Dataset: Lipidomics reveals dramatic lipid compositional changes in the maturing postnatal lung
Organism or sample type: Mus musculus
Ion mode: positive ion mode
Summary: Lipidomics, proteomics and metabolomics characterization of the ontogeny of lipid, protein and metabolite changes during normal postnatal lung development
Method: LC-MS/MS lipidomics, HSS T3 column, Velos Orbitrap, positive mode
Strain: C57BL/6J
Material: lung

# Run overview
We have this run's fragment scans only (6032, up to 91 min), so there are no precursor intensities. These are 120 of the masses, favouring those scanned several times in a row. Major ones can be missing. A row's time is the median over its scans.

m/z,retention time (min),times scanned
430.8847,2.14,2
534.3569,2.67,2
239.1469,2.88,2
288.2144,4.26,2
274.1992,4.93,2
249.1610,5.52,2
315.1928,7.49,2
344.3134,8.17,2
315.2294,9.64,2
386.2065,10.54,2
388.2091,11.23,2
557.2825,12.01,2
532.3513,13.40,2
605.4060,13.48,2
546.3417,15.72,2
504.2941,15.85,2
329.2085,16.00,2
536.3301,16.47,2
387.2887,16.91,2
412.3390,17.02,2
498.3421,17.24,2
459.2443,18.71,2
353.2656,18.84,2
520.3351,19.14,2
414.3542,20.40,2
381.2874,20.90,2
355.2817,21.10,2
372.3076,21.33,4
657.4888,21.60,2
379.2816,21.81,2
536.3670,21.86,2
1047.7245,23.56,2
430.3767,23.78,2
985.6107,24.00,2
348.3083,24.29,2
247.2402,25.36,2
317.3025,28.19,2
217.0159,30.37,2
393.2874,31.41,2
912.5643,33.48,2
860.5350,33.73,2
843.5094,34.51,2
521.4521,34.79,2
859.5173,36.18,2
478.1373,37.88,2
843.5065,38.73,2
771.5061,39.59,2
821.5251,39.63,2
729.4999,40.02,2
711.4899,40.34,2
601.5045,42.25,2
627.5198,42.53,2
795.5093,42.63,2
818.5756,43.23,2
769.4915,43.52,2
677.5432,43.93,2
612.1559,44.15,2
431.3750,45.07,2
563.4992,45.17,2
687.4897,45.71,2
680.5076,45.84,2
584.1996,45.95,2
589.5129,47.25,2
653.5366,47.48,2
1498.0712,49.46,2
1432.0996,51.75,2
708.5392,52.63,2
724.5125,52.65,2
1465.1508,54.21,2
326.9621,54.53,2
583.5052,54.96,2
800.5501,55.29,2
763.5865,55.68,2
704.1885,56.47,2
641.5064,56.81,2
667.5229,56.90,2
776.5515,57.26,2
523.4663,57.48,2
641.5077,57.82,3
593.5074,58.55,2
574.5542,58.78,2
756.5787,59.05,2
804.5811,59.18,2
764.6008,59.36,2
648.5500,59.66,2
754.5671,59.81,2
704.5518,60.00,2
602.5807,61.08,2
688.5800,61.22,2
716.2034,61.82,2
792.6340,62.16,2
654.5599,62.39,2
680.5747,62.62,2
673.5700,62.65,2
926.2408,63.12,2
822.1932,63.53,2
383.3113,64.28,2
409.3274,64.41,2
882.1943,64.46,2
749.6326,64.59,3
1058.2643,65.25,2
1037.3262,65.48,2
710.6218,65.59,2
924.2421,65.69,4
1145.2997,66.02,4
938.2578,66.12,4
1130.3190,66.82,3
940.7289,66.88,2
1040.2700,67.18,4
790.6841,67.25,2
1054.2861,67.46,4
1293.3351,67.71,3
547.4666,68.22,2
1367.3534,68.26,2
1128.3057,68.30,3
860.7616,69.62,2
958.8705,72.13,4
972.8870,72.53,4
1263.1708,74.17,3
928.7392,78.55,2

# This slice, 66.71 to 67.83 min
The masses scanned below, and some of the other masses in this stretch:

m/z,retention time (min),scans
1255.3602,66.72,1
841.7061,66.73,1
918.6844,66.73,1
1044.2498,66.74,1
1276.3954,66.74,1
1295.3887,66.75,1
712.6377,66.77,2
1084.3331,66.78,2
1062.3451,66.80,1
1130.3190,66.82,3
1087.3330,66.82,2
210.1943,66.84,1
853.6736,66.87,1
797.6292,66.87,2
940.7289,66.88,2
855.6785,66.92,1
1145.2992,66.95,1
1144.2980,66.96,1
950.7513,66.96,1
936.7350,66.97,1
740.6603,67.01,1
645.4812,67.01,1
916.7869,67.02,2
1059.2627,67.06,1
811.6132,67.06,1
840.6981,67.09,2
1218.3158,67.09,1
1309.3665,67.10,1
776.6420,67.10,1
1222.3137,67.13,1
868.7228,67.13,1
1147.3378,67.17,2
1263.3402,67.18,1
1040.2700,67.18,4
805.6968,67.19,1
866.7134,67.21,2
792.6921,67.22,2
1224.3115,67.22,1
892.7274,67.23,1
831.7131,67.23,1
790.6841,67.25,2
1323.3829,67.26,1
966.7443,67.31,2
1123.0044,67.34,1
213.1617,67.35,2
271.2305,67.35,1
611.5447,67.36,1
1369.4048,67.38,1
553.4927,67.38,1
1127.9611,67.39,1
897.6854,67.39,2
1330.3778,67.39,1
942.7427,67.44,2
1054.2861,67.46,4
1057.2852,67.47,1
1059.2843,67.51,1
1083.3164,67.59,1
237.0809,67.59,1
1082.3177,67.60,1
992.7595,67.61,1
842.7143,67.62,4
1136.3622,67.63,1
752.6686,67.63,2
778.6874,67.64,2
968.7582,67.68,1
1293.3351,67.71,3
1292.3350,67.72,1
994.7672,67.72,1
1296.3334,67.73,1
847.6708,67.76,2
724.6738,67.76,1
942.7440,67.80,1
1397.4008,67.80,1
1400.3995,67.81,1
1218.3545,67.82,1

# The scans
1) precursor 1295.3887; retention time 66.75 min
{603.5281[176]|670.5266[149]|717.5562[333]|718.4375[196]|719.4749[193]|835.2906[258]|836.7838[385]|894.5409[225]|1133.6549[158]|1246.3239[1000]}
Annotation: Tentative composition C60H72NaO30+. Some main peaks are unassigned, so the spectrum may be mixed.

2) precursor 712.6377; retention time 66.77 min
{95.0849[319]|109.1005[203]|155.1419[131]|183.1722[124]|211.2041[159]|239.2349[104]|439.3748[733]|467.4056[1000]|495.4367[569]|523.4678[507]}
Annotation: triacylglycerol; TG 40:0; C43H82O6; [M+NH4]+. Only the total of carbons and double bonds is known.
Fragment ions:
  523.4678: C33H63O4+ (loss of C10H23NO2)
  495.4367: C31H59O4+
  467.4056: C29H55O4+
  439.3748: C27H51O4+
  239.2349: C16H31O+
  211.2041: C14H27O+
  183.1722: C12H23O+
  155.1419: C10H19O+
  109.1005: C8H13+
  95.0849: C7H11+

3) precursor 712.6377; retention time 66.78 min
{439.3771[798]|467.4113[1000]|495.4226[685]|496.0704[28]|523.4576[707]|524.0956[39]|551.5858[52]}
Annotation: The ion is C43H86NO6+.

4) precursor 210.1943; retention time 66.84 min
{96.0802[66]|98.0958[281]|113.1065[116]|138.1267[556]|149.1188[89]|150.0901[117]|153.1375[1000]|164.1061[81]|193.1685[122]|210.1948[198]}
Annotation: C12H24N3+; most likely C12H23N3 as [M+H]+. No structure assigned. (p = 0.85).
Fragment ions:
  210.1948: precursor
  193.1685: C12H21N2+ (loss of NH3)
  153.1375: C9H17N2+ (loss of C3H7N)
  138.1267: C9H16N+ (loss of C3H8N2)
  113.1065: C6H13N2+ (loss of C6H11N)
  98.0958: C6H12N+ (loss of C6H12N2)
  96.0802: C6H10N+ (loss of C6H14N2)

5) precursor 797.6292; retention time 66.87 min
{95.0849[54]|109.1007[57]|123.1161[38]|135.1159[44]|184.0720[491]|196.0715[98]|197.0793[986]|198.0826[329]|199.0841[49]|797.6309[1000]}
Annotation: Low-mass fragments fit 109.1007 C8H13+, 95.0849 C7H11+. No confident formula. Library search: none.

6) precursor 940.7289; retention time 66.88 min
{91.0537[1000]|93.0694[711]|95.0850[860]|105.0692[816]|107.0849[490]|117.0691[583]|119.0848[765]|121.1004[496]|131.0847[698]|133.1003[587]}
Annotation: C61H98NO6+; most likely C61H94O6 as [M+NH4]+. No structure assigned. (p = 0.95). Class: Glycerolipids.
Fragment ions:
  133.1003: C10H13+
  131.0847: C10H11+
  121.1004: C9H13+
  119.0848: C9H11+
  117.0691: C9H9+
  107.0849: C8H11+
  105.0692: C8H9+
  95.0850: C7H11+
  93.0694: C7H9+
  91.0537: C7H7+

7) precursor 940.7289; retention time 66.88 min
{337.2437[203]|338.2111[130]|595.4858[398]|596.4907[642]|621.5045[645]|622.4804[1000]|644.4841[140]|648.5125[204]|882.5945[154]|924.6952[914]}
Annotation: The ion is C61H98NO6+. (p = 0.97). Class: Glycerolipids. This scan alone may not settle the call.
Fragment ions:
  644.4841: C39H66NO6+
  622.4804: C40H64NO4+
  621.5045: C38H69O6+
  596.4907: C43H64O+•

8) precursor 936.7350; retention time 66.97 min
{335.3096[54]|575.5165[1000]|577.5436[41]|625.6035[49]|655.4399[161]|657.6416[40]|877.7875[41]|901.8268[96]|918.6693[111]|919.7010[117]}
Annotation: Tentative composition C55H103NO8P+.

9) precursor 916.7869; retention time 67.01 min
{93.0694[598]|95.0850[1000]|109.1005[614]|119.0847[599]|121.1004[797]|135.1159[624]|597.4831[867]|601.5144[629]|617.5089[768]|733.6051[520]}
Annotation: Low-mass fragments fit 135.1159 C10H15+, 121.1004 C9H13+, 119.0847 C9H11+, 109.1005 C8H13+, 95.0850 C7H11+, 93.0694 C7H9+. No confident formula. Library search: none.

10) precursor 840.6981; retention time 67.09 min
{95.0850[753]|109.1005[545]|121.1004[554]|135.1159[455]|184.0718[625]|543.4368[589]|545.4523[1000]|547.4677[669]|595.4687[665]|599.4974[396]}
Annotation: Level 3: TG 50:6 | C53H90O6 | [M+NH4]+.
Fragment ions:
  599.4974: C39H67O4+
  595.4687: C39H63O4+
  547.4677: C35H63O4+
  545.4523: C35H61O4+
  543.4368: C35H59O4+
  135.1159: C10H15+
  121.1004: C9H13+
  109.1005: C8H13+
  95.0850: C7H11+

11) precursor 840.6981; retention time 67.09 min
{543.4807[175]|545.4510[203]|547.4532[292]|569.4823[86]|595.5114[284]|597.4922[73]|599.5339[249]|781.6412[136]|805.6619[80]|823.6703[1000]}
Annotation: Tentative composition C53H94NO6+.

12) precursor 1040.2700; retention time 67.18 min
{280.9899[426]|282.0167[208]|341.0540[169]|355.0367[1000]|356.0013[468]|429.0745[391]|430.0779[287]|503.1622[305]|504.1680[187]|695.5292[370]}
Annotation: Likely siloxane background ion. This scan alone may not settle the call. (p = 0.93)

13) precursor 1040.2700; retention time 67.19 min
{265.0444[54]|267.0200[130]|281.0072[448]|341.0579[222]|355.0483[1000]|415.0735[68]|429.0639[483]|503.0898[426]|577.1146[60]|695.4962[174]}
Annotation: Likely siloxane background ion. This scan alone may not settle the call. (p = 0.93)

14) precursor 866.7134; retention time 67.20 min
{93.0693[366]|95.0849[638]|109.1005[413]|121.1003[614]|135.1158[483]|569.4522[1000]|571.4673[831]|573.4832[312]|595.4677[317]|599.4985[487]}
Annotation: Lipid: TG 52:7 (C55H92O6, [M+NH4]+). Sum composition; the individual chains are not resolved.
Fragment ions:
  599.4985: C39H67O4+
  595.4677: C39H63O4+
  573.4832: C37H65O4+
  571.4673: C37H63O4+
  569.4522: C37H61O4+
  135.1158: C10H15+
  121.1003: C9H13+
  109.1005: C8H13+
  95.0849: C7H11+
  93.0693: C7H9+

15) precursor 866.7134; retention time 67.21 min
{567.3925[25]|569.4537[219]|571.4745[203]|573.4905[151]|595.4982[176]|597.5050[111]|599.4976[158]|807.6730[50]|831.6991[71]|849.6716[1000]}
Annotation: [M+NH4]+ of TG 52:7, C55H92O6 (rule-based lipid annotation).
Fragment ions:
  599.4976: C39H67O4+
  597.5050: C36H69O6+
  569.4537: C37H61O4+

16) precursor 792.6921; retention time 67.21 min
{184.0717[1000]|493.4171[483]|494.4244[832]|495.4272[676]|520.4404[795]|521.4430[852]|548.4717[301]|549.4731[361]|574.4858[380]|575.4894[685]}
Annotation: No confident formula. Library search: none.

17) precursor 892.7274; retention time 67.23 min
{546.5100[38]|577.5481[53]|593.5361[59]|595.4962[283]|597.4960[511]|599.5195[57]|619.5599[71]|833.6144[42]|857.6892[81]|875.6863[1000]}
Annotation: The ion is C57H98NO6+. Some main peaks are unassigned, so the spectrum may be mixed.

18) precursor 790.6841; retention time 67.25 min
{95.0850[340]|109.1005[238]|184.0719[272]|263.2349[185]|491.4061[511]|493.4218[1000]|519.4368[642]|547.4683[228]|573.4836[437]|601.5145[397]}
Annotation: [M+NH4]+ of TG 46:3, C49H88O6 (rule-based lipid annotation).
Fragment ions:
  601.5145: C39H69O4+ (loss of C10H23NO2)
  573.4836: C37H65O4+
  547.4683: C35H63O4+
  519.4368: C33H59O4+
  493.4218: C31H57O4+
  491.4061: C31H55O4+
  263.2349: C18H31O+
  109.1005: C8H13+
  95.0850: C7H11+

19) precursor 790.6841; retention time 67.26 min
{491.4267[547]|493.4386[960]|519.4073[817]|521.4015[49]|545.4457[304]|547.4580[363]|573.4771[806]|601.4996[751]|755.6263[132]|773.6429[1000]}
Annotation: Tentative composition C49H92NO6+.

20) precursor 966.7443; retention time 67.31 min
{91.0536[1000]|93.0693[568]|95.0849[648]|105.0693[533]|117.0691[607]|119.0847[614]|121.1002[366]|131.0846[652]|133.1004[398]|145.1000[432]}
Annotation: C63H100NO6+; most likely C63H96O6 as [M+NH4]+. No structure assigned. (p = 0.98). Class: Glycerolipids.
Fragment ions:
  145.1000: C11H13+
  133.1004: C10H13+
  131.0846: C10H11+
  121.1002: C9H13+
  119.0847: C9H11+
  117.0691: C9H9+
  105.0693: C8H9+
  95.0849: C7H11+
  93.0693: C7H9+
  91.0536: C7H7+

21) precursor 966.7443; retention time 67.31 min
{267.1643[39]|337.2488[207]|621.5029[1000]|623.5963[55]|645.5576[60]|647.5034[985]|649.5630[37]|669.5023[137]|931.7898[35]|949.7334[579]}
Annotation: The ion is C63H100NO6+. (p = 0.98). Class: Glycerolipids. This scan alone may not settle the call.
Fragment ions:
  669.5023: C42H69O6+
  647.5034: C46H65NO+•
  645.5576: C45H73O2+
  621.5029: C38H69O6+

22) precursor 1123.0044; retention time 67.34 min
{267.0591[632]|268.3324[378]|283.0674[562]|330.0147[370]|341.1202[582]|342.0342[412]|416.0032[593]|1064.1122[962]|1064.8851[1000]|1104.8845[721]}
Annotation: The ion is C76H132NO4+. Another ion of the same compound would help confirm this. Some main peaks are unassigned, so the spectrum may be mixed.

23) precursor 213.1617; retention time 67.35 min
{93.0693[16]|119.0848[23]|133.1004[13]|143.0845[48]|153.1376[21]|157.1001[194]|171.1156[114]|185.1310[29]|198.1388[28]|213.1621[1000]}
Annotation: The ion is C16H21+. (p = 1.00).
Fragment ions:
  213.1621: precursor
  198.1388: C15H18+•
  185.1310: C14H17+ (loss of C2H4)
  171.1156: C13H15+ (loss of C3H6)
  157.1001: C12H13+ (loss of C4H8)
  143.0845: C11H11+ (loss of C5H10)
  133.1004: C10H13+ (loss of C6H8)
  119.0848: C9H11+ (loss of C7H10)
  93.0693: C7H9+ (loss of C9H12)

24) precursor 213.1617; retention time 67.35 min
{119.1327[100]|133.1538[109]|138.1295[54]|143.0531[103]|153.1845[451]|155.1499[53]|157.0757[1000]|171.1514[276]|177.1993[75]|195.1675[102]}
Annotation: The ion is C16H21+. This scan alone may not settle the call. Some main peaks are unassigned, so the spectrum may be mixed.

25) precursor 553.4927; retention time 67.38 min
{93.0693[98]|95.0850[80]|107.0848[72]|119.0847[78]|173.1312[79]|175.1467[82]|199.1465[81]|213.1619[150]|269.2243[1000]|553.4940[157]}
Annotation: The ion is C38H65O2+. (p = 0.94).
Fragment ions:
  553.4940: precursor
  269.2243: C20H29+
  213.1619: C16H21+
  199.1465: C15H19+
  175.1467: C13H19+
  173.1312: C13H17+
  119.0847: C9H11+
  107.0848: C8H11+
  95.0850: C7H11+
  93.0693: C7H9+

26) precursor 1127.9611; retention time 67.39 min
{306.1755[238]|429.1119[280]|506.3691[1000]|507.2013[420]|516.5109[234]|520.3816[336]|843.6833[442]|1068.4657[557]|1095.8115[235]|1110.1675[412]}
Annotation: The ion is C76H128NaO4+. Another ion of the same compound would help confirm this. Some main peaks are unassigned, so the spectrum may be mixed.

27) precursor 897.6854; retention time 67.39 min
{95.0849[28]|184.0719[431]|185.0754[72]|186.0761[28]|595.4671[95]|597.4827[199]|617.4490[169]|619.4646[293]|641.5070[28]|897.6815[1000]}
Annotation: Low-mass fragments fit 95.0849 C7H11+. No confident formula. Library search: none.

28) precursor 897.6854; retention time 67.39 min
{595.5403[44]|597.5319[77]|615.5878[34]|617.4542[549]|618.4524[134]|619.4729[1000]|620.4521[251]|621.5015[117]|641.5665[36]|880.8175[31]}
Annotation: The ion is C57H94NaO6+. This scan alone may not settle the call.

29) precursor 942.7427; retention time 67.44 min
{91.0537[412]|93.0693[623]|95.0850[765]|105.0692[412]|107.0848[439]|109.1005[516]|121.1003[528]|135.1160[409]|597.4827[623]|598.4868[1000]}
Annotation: [M+NH4]+ of TG 58:11, C61H96O6 (rule-based lipid annotation). Only the total of carbons and double bonds is known.
Fragment ions:
  597.4827: C39H65O4+
  135.1160: C10H15+
  121.1003: C9H13+
  109.1005: C8H13+
  107.0848: C8H11+
  105.0692: C8H9+
  95.0850: C7H11+
  93.0693: C7H9+
  91.0537: C7H7+

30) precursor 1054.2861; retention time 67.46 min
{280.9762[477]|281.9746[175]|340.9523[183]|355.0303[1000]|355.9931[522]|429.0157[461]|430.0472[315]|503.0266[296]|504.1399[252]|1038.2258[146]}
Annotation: Likely siloxane background ion. This scan alone may not settle the call. (p = 0.93)

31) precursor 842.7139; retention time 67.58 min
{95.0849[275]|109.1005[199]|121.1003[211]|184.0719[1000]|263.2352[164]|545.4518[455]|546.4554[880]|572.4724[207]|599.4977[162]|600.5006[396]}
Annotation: triacylglycerol; TG 50:5; C53H92O6; [M+NH4]+. Only the total of carbons and double bonds is known.
Fragment ions:
  599.4977: C39H67O4+
  545.4518: C35H61O4+
  263.2352: C18H31O+
  121.1003: C9H13+
  109.1005: C8H13+
  95.0849: C7H11+

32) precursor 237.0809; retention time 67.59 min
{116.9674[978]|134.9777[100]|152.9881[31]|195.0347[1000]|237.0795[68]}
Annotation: Likely inorganic or metal-containing ion. (p = 0.93)

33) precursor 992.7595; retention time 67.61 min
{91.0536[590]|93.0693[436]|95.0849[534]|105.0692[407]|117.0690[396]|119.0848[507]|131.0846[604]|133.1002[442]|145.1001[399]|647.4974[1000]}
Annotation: [M+NH4]+ of TG 62:14, C65H98O6 (rule-based lipid annotation).
Fragment ions:
  647.4974: C43H67O4+
  145.1001: C11H13+
  133.1002: C10H13+
  131.0846: C10H11+
  119.0848: C9H11+
  117.0690: C9H9+
  105.0692: C8H9+
  95.0849: C7H11+
  93.0693: C7H9+
  91.0536: C7H7+

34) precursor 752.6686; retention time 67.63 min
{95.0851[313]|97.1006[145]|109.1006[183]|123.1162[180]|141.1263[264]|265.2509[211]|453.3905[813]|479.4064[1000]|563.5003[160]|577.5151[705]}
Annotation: triacylglycerol; TG 43:1; C46H86O6; [M+NH4]+. Sum composition; the individual chains are not resolved.
Fragment ions:
  577.5151: C37H69O4+ (loss of C9H21NO2)
  563.5003: C36H67O4+ (loss of C10H23NO2)
  479.4064: C30H55O4+
  453.3905: C28H53O4+
  265.2509: C18H33O+
  141.1263: C9H17O+
  123.1162: C9H15+
  109.1006: C8H13+
  97.1006: C7H13+
  95.0851: C7H11+

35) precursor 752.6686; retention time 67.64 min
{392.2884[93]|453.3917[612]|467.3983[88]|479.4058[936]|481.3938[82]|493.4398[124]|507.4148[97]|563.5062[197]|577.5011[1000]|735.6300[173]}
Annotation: The ion is C46H90NO6+. (p = 0.98). Class: Glycerolipids.
Fragment ions:
  577.5011: C36H67NO4+•
  479.4058: C30H55O4+
  453.3917: C28H53O4+

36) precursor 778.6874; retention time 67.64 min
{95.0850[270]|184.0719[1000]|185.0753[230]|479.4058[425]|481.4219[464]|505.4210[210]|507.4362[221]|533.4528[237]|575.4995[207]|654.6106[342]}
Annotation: [M+NH4]+ of TG 45:2, C48H88O6 (rule-based lipid annotation). Only the total of carbons and double bonds is known.
Fragment ions:
  575.4995: C37H67O4+
  533.4528: C34H61O4+
  507.4362: C32H59O4+
  505.4210: C32H57O4+
  481.4219: C30H57O4+
  479.4058: C30H55O4+
  95.0850: C7H11+

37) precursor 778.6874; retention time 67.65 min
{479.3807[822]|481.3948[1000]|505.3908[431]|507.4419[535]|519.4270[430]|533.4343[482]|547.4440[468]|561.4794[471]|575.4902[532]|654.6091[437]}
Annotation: Tentative composition C48H92NO6+. This scan alone may not settle the call.

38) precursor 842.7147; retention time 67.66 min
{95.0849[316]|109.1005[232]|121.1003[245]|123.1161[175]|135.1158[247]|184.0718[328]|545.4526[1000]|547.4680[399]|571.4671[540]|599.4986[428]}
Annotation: Level 3: TG 50:5 | C53H92O6 | [M+NH4]+. Sum composition; the individual chains are not resolved.
Fragment ions:
  599.4986: C39H67O4+
  571.4671: C37H63O4+
  547.4680: C35H63O4+
  545.4526: C35H61O4+
  135.1158: C10H15+
  123.1161: C9H15+
  121.1003: C9H13+
  109.1005: C8H13+
  95.0849: C7H11+

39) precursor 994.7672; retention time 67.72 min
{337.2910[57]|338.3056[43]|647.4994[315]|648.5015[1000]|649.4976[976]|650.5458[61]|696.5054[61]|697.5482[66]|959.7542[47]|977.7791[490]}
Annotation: Tentative composition C65H102NO6+. What was isolated is the M+2 isotope of that ion.

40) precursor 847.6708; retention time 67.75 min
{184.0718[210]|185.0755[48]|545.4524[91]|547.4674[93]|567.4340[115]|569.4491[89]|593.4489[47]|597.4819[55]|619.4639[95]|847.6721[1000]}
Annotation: No confident formula. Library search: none.

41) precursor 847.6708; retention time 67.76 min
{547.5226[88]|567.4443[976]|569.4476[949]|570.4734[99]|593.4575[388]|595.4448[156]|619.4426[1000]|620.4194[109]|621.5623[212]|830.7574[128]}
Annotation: The ion is C53H92NaO6+. This scan alone may not settle the call.

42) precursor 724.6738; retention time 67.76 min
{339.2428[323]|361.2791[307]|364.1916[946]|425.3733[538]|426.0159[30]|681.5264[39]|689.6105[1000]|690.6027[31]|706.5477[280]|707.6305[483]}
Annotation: Tentative composition C45H90NO5+. This scan alone may not settle the call. Some main peaks are unassigned, so the spectrum may be mixed.

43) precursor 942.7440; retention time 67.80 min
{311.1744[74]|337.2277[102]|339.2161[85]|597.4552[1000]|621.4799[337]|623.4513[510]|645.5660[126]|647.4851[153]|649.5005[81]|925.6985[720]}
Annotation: Tentative composition C61H100NO6+.

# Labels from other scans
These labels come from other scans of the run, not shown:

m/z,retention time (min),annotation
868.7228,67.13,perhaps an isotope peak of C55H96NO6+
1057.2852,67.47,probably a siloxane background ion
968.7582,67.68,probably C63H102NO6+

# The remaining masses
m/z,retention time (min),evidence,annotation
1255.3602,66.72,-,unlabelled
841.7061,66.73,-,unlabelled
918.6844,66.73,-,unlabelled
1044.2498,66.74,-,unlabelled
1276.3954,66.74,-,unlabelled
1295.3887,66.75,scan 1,tentatively C60H72NaO30+ (the spectrum may be mixed)
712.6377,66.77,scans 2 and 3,"TG 40:0, C43H82O6 [M+NH4]+"
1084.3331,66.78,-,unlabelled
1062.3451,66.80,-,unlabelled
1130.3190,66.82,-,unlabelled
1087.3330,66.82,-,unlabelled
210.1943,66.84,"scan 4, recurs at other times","probably C12H23N3 [M+H]+ (perhaps background, or a peak's tail)"
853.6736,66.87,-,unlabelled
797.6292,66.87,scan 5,unlabelled
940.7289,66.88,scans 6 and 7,probably C61H94O6 [M+NH4]+
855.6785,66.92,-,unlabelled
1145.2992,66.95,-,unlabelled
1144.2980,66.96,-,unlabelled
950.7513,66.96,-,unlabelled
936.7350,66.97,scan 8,tentatively C55H103NO8P+
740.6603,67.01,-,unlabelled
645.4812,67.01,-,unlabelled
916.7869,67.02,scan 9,unlabelled
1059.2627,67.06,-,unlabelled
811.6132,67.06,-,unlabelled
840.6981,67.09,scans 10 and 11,"TG 50:6, C53H90O6 [M+NH4]+"
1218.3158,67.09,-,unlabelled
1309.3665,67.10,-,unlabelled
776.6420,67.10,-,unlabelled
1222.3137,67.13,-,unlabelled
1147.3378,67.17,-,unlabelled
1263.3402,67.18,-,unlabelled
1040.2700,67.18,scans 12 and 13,probably a siloxane background ion
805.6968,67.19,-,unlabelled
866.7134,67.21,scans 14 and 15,"TG 52:7, C55H92O6 [M+NH4]+"
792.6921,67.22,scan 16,unlabelled
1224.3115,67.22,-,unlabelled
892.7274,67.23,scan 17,probably C57H98NO6+ (the spectrum may be mixed)
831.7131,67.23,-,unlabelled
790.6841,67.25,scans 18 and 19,"TG 46:3, C49H88O6 [M+NH4]+"
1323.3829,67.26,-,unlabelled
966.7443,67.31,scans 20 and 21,probably C63H96O6 [M+NH4]+
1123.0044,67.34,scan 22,probably C76H132NO4+ (the spectrum may be mixed)
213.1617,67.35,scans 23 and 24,C16H21+
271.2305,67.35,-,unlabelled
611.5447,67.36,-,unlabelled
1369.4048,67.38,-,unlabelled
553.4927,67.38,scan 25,C38H65O2+
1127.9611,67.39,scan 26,probably C76H128NaO4+ (the spectrum may be mixed)
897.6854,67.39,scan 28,probably C57H94NaO6+
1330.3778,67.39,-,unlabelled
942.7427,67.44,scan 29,"TG 58:11, C61H96O6 [M+NH4]+"
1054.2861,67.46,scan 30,probably a siloxane background ion
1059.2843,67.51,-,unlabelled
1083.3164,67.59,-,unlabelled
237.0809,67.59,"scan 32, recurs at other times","probably an inorganic or metal-containing ion (perhaps background, or a peak's tail)"
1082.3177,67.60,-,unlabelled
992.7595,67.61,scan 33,"TG 62:14, C65H98O6 [M+NH4]+"
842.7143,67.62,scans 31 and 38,"TG 50:5, C53H92O6 [M+NH4]+"
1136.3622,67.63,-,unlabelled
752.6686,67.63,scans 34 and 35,"TG 43:1, C46H86O6 [M+NH4]+"
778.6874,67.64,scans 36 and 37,"TG 45:2, C48H88O6 [M+NH4]+"
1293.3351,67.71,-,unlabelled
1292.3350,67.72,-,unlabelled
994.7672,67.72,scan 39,perhaps an isotope peak of C65H102NO6+
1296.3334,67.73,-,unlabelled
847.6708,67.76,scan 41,probably C53H92NaO6+
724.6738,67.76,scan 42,tentatively C45H90NO5+ (the spectrum may be mixed)
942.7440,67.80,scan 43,tentatively C61H100NO6+
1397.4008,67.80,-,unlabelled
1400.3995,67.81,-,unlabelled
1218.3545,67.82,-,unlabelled